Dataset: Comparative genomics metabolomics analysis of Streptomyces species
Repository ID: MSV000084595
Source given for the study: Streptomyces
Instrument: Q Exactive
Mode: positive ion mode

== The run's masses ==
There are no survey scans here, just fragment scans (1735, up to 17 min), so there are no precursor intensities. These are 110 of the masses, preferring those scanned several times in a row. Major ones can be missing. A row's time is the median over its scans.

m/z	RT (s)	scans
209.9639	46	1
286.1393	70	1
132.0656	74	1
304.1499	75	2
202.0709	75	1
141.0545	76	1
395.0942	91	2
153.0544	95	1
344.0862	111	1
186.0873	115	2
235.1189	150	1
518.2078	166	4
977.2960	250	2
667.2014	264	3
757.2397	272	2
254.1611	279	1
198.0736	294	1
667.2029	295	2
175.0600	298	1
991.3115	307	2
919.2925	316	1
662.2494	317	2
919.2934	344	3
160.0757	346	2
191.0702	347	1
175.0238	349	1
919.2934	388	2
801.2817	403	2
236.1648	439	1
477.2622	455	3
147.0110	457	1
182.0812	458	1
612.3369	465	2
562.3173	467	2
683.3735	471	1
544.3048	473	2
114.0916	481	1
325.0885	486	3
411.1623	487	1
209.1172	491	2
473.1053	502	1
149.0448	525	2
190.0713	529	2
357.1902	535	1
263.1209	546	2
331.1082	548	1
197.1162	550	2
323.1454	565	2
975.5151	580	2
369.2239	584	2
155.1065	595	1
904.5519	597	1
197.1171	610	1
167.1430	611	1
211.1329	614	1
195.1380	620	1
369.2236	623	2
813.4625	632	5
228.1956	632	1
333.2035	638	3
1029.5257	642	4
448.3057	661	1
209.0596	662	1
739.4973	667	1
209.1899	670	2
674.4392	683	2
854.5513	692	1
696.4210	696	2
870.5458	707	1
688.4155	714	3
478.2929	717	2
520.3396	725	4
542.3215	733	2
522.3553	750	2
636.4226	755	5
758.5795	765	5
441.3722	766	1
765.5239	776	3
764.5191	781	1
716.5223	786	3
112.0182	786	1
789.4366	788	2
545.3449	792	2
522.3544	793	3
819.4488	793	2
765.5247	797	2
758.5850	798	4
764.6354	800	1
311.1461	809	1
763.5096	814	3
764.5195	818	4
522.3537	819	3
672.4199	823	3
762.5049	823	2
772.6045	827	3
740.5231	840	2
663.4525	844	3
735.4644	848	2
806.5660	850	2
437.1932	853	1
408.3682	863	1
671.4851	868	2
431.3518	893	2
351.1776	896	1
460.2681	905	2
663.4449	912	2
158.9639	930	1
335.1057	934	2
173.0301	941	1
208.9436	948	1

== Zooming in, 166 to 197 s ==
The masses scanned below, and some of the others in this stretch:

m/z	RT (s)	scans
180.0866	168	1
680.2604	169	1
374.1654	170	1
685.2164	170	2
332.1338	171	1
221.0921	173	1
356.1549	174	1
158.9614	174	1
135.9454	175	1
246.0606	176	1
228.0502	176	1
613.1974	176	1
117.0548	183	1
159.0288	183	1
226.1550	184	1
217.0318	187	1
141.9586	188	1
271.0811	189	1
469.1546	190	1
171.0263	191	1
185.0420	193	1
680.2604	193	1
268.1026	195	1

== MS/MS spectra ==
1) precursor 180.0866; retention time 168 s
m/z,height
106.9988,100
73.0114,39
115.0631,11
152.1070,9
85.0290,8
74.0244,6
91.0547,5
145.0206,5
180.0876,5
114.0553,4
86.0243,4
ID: Ion formula C6H14NO5+; adduct and structure open. Possibly formed in the source. (p = 0.91).
Peaks: m/z 180.0876 C6H14NO5+ precursor; m/z 114.0553 C5H8NO2+; m/z 106.9988 C2H3O5+ (loss of C4H11N); m/z 86.0243 C3H4NO2+; m/z 85.0290 C4H5O2+; m/z 74.0244 C2H4NO2+

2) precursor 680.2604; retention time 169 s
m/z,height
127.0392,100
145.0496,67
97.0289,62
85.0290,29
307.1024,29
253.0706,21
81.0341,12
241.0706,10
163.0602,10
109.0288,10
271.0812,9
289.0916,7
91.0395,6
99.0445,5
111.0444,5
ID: C25H46NO20+; most likely C25H42O20 as [M+NH4]+. No structure assigned. (p = 0.86).
Peaks: m/z 271.0812 C12H15O7+; m/z 253.0706 C12H13O6+; m/z 241.0706 C11H13O6+; m/z 163.0602 C6H11O5+; m/z 145.0496 C6H9O4+; m/z 127.0392 C6H7O3+; m/z 111.0444 C6H7O2+; m/z 109.0288 C6H5O2+; m/z 99.0445 C5H7O2+; m/z 97.0289 C5H5O2+; m/z 91.0395 C3H7O3+; m/z 85.0290 C4H5O2+; m/z 81.0341 C5H5O+

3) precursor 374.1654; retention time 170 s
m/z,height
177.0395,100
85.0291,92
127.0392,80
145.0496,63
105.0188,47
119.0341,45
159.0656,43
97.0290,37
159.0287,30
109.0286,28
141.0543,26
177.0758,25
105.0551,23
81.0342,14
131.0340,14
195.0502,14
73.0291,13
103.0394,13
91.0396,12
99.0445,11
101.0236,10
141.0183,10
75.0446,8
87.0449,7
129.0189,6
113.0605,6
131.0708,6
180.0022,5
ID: C13H28NO11+; most likely C13H24O11 as [M+NH4]+. No structure assigned. (p = 0.84).
Structure candidates for C13H24O11 [M+NH4]+, most likely first: COCC1OC(OCC2OC(O)C(O)C(O)C2O)C(O)C(O)C1O (9%); COC1OC(CO)C(O)C(OC2OC(CO)C(O)C(O)C2O)C1O (5%); COCC1OC(OC2OC(CO)C(O)C(O)C2O)C(O)C(O)C1O (3%); not listed (83%)
Peaks: m/z 195.0502 C6H11O7+; m/z 177.0758 C7H13O5+; m/z 177.0395 C6H9O6+; m/z 159.0656 C7H11O4+; m/z 159.0287 C6H7O5+; m/z 145.0496 C6H9O4+; m/z 141.0543 C7H9O3+; m/z 141.0183 C6H5O4+; m/z 131.0708 C6H11O3+; m/z 131.0340 C5H7O4+; m/z 129.0189 C5H5O4+; m/z 127.0392 C6H7O3+; m/z 119.0341 C4H7O4+; m/z 113.0605 C6H9O2+; m/z 109.0286 C6H5O2+; m/z 105.0551 C4H9O3+; m/z 105.0188 C3H5O4+; m/z 103.0394 C4H7O3+; m/z 101.0236 C4H5O3+; m/z 99.0445 C5H7O2+; m/z 97.0290 C5H5O2+; m/z 91.0396 C3H7O3+; m/z 87.0449 C4H7O2+; m/z 85.0291 C4H5O2+; m/z 81.0342 C5H5O+; m/z 75.0446 C3H7O2+; m/z 73.0291 C3H5O2+

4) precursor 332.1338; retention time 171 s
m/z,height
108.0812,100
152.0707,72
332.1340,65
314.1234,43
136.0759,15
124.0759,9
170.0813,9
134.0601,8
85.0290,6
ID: Tentatively Pyridoxine + O-Hex, Cc1ncc(COC2OC(CO)C(O)C(O)C2O)c(CO)c1O or a related isomer (C14H21NO8, [M+H]+). (p = 0.68). Class: Pyridines and derivatives.
Structure candidates for C14H21NO8 [M+H]+, most likely first: Pyridoxine + O-Hex, Cc1ncc(COC2OC(CO)C(O)C(O)C2O)c(CO)c1O (24%); Cc1ncc(COCC2OC(O)C(O)C(O)C2O)c(CO)c1O (6%); Cc1ncc(COC2(CO)OC(CO)C(O)C2O)c(CO)c1O (4%); not listed (66%)
Peaks: m/z 332.1340 C14H22NO8+ precursor; m/z 170.0813 C8H12NO3+; m/z 152.0707 C8H10NO2+; m/z 136.0759 C8H10NO+; m/z 134.0601 C8H8NO+; m/z 124.0759 C7H10NO+; m/z 108.0812 C7H10N+; m/z 85.0290 C4H5O2+

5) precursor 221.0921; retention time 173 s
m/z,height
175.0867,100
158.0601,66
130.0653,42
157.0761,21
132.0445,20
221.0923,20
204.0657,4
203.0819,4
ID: C11H13N2O3+; most likely C11H12N2O3 as [M+H]+. No structure assigned. (p = 0.97). Class: Indoles and derivatives.
Structure candidates for C11H12N2O3 [M+H]+, most likely first: Oxindolylalanine, NC(CC1C(=O)Nc2ccccc21)C(=O)O (38%); O=C(O)C1CC2c3ccccc3NOC2N1 (4%); 2-(3-amino-2-oxo-3,4-dihydro-1H-quinolin-4-yl)acetic acid, NC1C(=O)Nc2ccccc2C1CC(=O)O (4%); O=C(O)C1CC2(O)c3ccccc3NC2N1 (3%); not listed (51%)
Peaks: m/z 221.0923 C11H13N2O3+ precursor; m/z 204.0657 C11H10NO3+ (loss of NH3); m/z 203.0819 C11H11N2O2+ (loss of H2O); m/z 175.0867 C10H11N2O+ (loss of CH2O2); m/z 158.0601 C10H8NO+ (loss of CH5NO2); m/z 157.0761 C10H9N2+ (loss of CH2O2 + H2O); m/z 132.0445 C8H6NO+ (loss of C3H7NO2); m/z 130.0653 C9H8N+ (loss of C2H5NO3)

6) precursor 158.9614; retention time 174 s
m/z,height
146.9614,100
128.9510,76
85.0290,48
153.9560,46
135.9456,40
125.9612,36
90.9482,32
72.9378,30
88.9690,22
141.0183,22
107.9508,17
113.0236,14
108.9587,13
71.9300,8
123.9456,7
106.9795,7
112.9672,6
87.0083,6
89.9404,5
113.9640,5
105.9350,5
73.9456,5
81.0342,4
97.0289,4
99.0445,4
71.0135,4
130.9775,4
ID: Likely salt cluster ion. (p = 0.80)

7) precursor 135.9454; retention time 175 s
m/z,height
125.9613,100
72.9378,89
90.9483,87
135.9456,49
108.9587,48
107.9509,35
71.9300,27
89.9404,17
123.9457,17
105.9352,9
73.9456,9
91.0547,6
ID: Likely inorganic or metal-containing ion. (p = 0.80)

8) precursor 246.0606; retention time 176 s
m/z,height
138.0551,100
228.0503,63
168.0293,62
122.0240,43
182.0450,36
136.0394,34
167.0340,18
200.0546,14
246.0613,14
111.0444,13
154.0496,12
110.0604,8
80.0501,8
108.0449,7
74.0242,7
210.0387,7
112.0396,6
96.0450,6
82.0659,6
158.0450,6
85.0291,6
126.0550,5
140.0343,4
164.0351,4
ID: C9H12NO7+; most likely C9H11NO7 as [M+H]+. No structure assigned. (p = 0.80). Class: Carboxylic acids and derivatives.
Peaks: m/z 246.0613 C9H12NO7+ precursor; m/z 228.0503 C9H10NO6+ (loss of H2O); m/z 182.0450 C8H8NO4+ (loss of CH2O2 + H2O); m/z 168.0293 C7H6NO4+ (loss of C2H6O3); m/z 167.0340 C8H7O4+ (loss of CH5NO3); m/z 164.0351 C8H6NO3+; m/z 158.0450 C6H8NO4+ (loss of C3H4O3); m/z 154.0496 C7H8NO3+ (loss of C2H4O4); m/z 140.0343 C6H6NO3+; m/z 138.0551 C7H8NO2+; m/z 136.0394 C7H6NO2+; m/z 126.0550 C6H8NO2+; m/z 122.0240 C6H4NO2+; m/z 112.0396 C5H6NO2+; m/z 111.0444 C6H7O2+; m/z 110.0604 C6H8NO+; m/z 108.0449 C6H6NO+; m/z 96.0450 C5H6NO+; m/z 85.0291 C4H5O2+; m/z 82.0659 C5H8N+; m/z 80.0501 C5H6N+; m/z 74.0242 C2H4NO2+

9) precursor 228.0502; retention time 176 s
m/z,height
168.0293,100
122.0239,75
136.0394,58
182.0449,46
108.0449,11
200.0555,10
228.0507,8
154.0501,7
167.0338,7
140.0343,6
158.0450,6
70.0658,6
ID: Elutes with scan 8, and the two masses fit one molecule, C9H11NO7, as [M+H]+ there and [M+H-H2O]+ here. The ion is then C9H10NO6+.
Peaks: m/z 228.0507 C9H10NO6+ precursor; m/z 200.0555 C8H10NO5+ (loss of CO); m/z 182.0449 C8H8NO4+ (loss of CH2O2); m/z 168.0293 C7H6NO4+ (loss of C2H4O2); m/z 167.0338 C8H7O4+ (loss of CH3NO2); m/z 158.0450 C6H8NO4+ (loss of C3H2O2); m/z 154.0501 C7H8NO3+ (loss of C2H2O3); m/z 140.0343 C6H6NO3+ (loss of C3H4O3); m/z 136.0394 C7H6NO2+ (loss of C2H4O4); m/z 122.0239 C6H4NO2+; m/z 108.0449 C6H6NO+

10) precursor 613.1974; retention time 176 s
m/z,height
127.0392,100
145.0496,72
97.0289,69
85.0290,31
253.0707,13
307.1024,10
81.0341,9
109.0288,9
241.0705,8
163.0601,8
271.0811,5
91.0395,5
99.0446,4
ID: Tentative composition C24H37O18+. (p = 0.83).
Peaks: m/z 271.0811 C12H15O7+; m/z 253.0707 C12H13O6+; m/z 241.0705 C11H13O6+; m/z 163.0601 C6H11O5+; m/z 145.0496 C6H9O4+; m/z 127.0392 C6H7O3+; m/z 109.0288 C6H5O2+; m/z 99.0446 C5H7O2+; m/z 97.0289 C5H5O2+; m/z 91.0395 C3H7O3+; m/z 85.0290 C4H5O2+; m/z 81.0341 C5H5O+

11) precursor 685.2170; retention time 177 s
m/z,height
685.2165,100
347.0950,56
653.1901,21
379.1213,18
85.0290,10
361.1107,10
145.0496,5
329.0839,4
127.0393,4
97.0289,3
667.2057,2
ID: C25H42NaO20+; most likely C25H42O20 as [M+Na]+. No structure assigned. (p = 0.90). Class: Organooxygen compounds.
Peaks: m/z 685.2165 C25H42NaO20+ precursor; m/z 667.2057 C25H40NaO19+ (loss of H2O); m/z 653.1901 C24H38NaO19+ (loss of CH4O); m/z 379.1213 C13H24NaO11+; m/z 361.1107 C13H22NaO10+; m/z 347.0950 C12H20NaO10+; m/z 145.0496 C6H9O4+; m/z 127.0393 C6H7O3+; m/z 97.0289 C5H5O2+; m/z 85.0290 C4H5O2+

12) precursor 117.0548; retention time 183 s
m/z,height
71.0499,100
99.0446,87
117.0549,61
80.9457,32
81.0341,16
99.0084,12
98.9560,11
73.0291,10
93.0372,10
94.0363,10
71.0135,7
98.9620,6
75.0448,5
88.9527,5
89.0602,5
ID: C5H9O3+; most likely C5H8O3 as [M+H]+. No structure assigned. (p = 0.85).
Peaks: m/z 117.0549 C5H9O3+ precursor; m/z 99.0446 C5H7O2+ (loss of H2O); m/z 89.0602 C4H9O2+ (loss of CO); m/z 81.0341 C5H5O+ (loss of 2 H2O); m/z 75.0448 C3H7O2+ (loss of C2H2O); m/z 73.0291 C3H5O2+ (loss of C2H4O); m/z 71.0499 C4H7O+ (loss of CH2O2); m/z 71.0135 C3H3O2+ (loss of C2H6O)

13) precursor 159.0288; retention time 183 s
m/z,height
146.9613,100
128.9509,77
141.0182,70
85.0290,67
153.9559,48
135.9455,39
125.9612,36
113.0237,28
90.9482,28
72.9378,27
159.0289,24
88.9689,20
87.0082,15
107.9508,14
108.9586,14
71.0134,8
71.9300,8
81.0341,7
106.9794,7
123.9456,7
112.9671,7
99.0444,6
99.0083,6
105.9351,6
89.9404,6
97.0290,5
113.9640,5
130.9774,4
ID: C6H7O5+; most likely C6H6O5 as [M+H]+. No structure assigned. Much of the strong signal is not assigned to this ion.

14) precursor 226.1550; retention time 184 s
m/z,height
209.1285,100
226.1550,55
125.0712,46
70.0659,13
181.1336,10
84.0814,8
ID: C11H20N3O2+; most likely C11H19N3O2 as [M+H]+. No structure assigned. (p = 0.83). Class: Carboxylic acids and derivatives.
Peaks: m/z 226.1550 C11H20N3O2+ precursor; m/z 209.1285 C11H17N2O2+ (loss of NH3); m/z 181.1336 C10H17N2O+ (loss of CH3NO); m/z 125.0712 C6H9N2O+; m/z 84.0814 C5H10N+; m/z 70.0659 C4H8N+

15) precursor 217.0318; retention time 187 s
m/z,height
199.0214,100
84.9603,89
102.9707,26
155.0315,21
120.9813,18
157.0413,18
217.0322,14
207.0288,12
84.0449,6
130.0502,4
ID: Tentative composition C6H10NaO7+. The call may need more than this one scan.

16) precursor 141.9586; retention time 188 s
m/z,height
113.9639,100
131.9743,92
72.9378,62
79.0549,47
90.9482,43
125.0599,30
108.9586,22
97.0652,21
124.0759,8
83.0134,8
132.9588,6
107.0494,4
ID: Likely inorganic or metal-containing ion. (p = 0.80)

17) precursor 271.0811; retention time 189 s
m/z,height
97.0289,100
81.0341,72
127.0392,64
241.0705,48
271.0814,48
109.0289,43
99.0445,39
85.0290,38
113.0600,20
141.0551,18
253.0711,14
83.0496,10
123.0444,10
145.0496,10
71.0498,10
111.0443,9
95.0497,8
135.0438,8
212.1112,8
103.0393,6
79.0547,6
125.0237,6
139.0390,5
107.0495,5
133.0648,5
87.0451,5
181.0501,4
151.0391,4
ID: Ion formula C12H15O7+; adduct and structure open. (p = 1.00).
Peaks: m/z 271.0814 C12H15O7+ precursor; m/z 253.0711 C12H13O6+ (loss of H2O); m/z 241.0705 C11H13O6+ (loss of CH2O); m/z 181.0501 C9H9O4+ (loss of C3H6O3); m/z 151.0391 C8H7O3+; m/z 145.0496 C6H9O4+; m/z 141.0551 C7H9O3+; m/z 139.0390 C7H7O3+; m/z 135.0438 C8H7O2+; m/z 133.0648 C9H9O+; m/z 127.0392 C6H7O3+; m/z 125.0237 C6H5O3+; m/z 123.0444 C7H7O2+; m/z 113.0600 C6H9O2+; m/z 111.0443 C6H7O2+; m/z 109.0289 C6H5O2+; m/z 107.0495 C7H7O+; m/z 103.0393 C4H7O3+; m/z 99.0445 C5H7O2+; m/z 97.0289 C5H5O2+; m/z 95.0497 C6H7O+; m/z 87.0451 C4H7O2+; m/z 85.0290 C4H5O2+; m/z 83.0496 C5H7O+; m/z 81.0341 C5H5O+; m/z 79.0547 C6H7+; m/z 71.0498 C4H7O+

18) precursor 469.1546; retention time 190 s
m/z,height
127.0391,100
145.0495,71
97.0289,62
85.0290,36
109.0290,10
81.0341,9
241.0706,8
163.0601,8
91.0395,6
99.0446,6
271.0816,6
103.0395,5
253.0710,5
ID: Ion formula C18H29O14+; adduct and structure open. (p = 0.98).
Peaks: m/z 271.0816 C12H15O7+; m/z 253.0710 C12H13O6+; m/z 241.0706 C11H13O6+; m/z 163.0601 C6H11O5+; m/z 145.0495 C6H9O4+; m/z 127.0391 C6H7O3+; m/z 109.0290 C6H5O2+; m/z 103.0395 C4H7O3+; m/z 99.0446 C5H7O2+; m/z 97.0289 C5H5O2+; m/z 91.0395 C3H7O3+; m/z 85.0290 C4H5O2+; m/z 81.0341 C5H5O+

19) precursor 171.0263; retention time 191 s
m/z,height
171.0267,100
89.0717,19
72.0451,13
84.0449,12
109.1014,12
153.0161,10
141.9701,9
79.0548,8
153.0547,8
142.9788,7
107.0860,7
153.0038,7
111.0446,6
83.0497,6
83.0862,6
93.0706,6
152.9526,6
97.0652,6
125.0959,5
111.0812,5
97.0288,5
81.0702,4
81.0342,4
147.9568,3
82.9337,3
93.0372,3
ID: Tentative composition C5H8NaO5+. This ion alone may not settle the call.

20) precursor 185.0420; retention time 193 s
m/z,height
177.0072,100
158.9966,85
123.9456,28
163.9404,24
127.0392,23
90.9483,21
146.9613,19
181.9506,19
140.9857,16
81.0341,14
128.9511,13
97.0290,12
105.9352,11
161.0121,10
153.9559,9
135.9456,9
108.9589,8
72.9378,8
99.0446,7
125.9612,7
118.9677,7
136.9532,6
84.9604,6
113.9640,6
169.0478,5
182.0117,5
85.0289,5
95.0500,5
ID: Ion formula C6H10NaO5+; adduct and structure open. This ion alone may not settle the call. Much of the strong signal is not assigned to this ion.

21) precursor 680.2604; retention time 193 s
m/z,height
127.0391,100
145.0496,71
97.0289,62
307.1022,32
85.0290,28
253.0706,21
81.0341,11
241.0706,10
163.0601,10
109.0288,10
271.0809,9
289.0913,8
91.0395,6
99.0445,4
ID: C25H46NO20+; most likely C25H42O20 as [M+NH4]+. No structure assigned. (p = 0.86).
Peaks: m/z 253.0706 C12H13O6+; m/z 241.0706 C11H13O6+; m/z 163.0601 C6H11O5+; m/z 145.0496 C6H9O4+; m/z 127.0391 C6H7O3+; m/z 109.0288 C6H5O2+; m/z 99.0445 C5H7O2+; m/z 97.0289 C5H5O2+; m/z 91.0395 C3H7O3+; m/z 85.0290 C4H5O2+; m/z 81.0341 C5H5O+

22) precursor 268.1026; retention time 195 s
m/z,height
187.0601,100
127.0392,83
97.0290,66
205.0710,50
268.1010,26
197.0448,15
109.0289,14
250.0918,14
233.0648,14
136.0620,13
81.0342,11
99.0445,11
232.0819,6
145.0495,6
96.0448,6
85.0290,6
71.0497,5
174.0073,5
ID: Ion formula C9H18NO8+; adduct and structure open. (p = 0.95).
Peaks: m/z 268.1010 C9H18NO8+ precursor; m/z 232.0819 C9H14NO6+ (loss of 2 H2O); m/z 205.0710 C8H13O6+ (loss of CH5NO2); m/z 197.0448 C9H9O5+; m/z 187.0601 C8H11O5+; m/z 145.0495 C6H9O4+; m/z 127.0392 C6H7O3+; m/z 109.0289 C6H5O2+; m/z 99.0445 C5H7O2+; m/z 97.0290 C5H5O2+; m/z 96.0448 C5H6NO+; m/z 85.0290 C4H5O2+; m/z 81.0342 C5H5O+; m/z 71.0497 C4H7O+

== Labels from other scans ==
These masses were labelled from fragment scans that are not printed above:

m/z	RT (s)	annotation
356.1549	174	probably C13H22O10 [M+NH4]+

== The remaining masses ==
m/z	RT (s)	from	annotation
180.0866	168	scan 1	probably C6H14NO5+
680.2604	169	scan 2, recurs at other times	probably C25H42O20 [M+NH4]+ (perhaps background, or a peak's tail)
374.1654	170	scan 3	probably C13H24O11 [M+NH4]+
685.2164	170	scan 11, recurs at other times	probably C25H42O20 [M+Na]+ (perhaps background, or a peak's tail)
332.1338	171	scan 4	tentatively Pyridoxine + O-Hex or an isomer, C14H21NO8 [M+H]+
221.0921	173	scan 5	probably C11H12N2O3 [M+H]+
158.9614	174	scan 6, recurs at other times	probably a salt cluster ion (perhaps background, or a peak's tail)
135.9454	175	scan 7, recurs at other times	probably an inorganic or metal-containing ion (perhaps background, or a peak's tail)
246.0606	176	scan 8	probably C9H11NO7 [M+H]+
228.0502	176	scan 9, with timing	probably [M+H-H2O]+ of the molecule that gives 246.0606 (C9H11NO7)
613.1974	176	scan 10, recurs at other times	tentatively C24H37O18+ (perhaps background, or a peak's tail)
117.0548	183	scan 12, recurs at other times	probably C5H8O3 [M+H]+ (perhaps background, or a peak's tail)
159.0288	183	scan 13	probably C6H6O5 [M+H]+ (the spectrum may be mixed)
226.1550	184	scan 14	probably C11H19N3O2 [M+H]+
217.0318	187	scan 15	tentatively C6H10NaO7+
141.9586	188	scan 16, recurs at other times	probably an inorganic or metal-containing ion (perhaps background, or a peak's tail)
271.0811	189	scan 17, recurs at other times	C12H15O7+ (perhaps background, or a peak's tail)
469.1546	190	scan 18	C18H29O14+
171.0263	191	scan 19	tentatively C5H8NaO5+
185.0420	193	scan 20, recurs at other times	probably C6H10NaO5+ (the spectrum may be mixed) (perhaps background, or a peak's tail)
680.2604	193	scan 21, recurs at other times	probably C25H42O20 [M+NH4]+ (perhaps background, or a peak's tail)
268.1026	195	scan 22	C9H18NO8+

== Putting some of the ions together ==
- At 176 s, 2 masses probably come from one molecule, C9H11NO7: 246.0606 [M+H]+ and 228.0502 [M+H-H2O]+.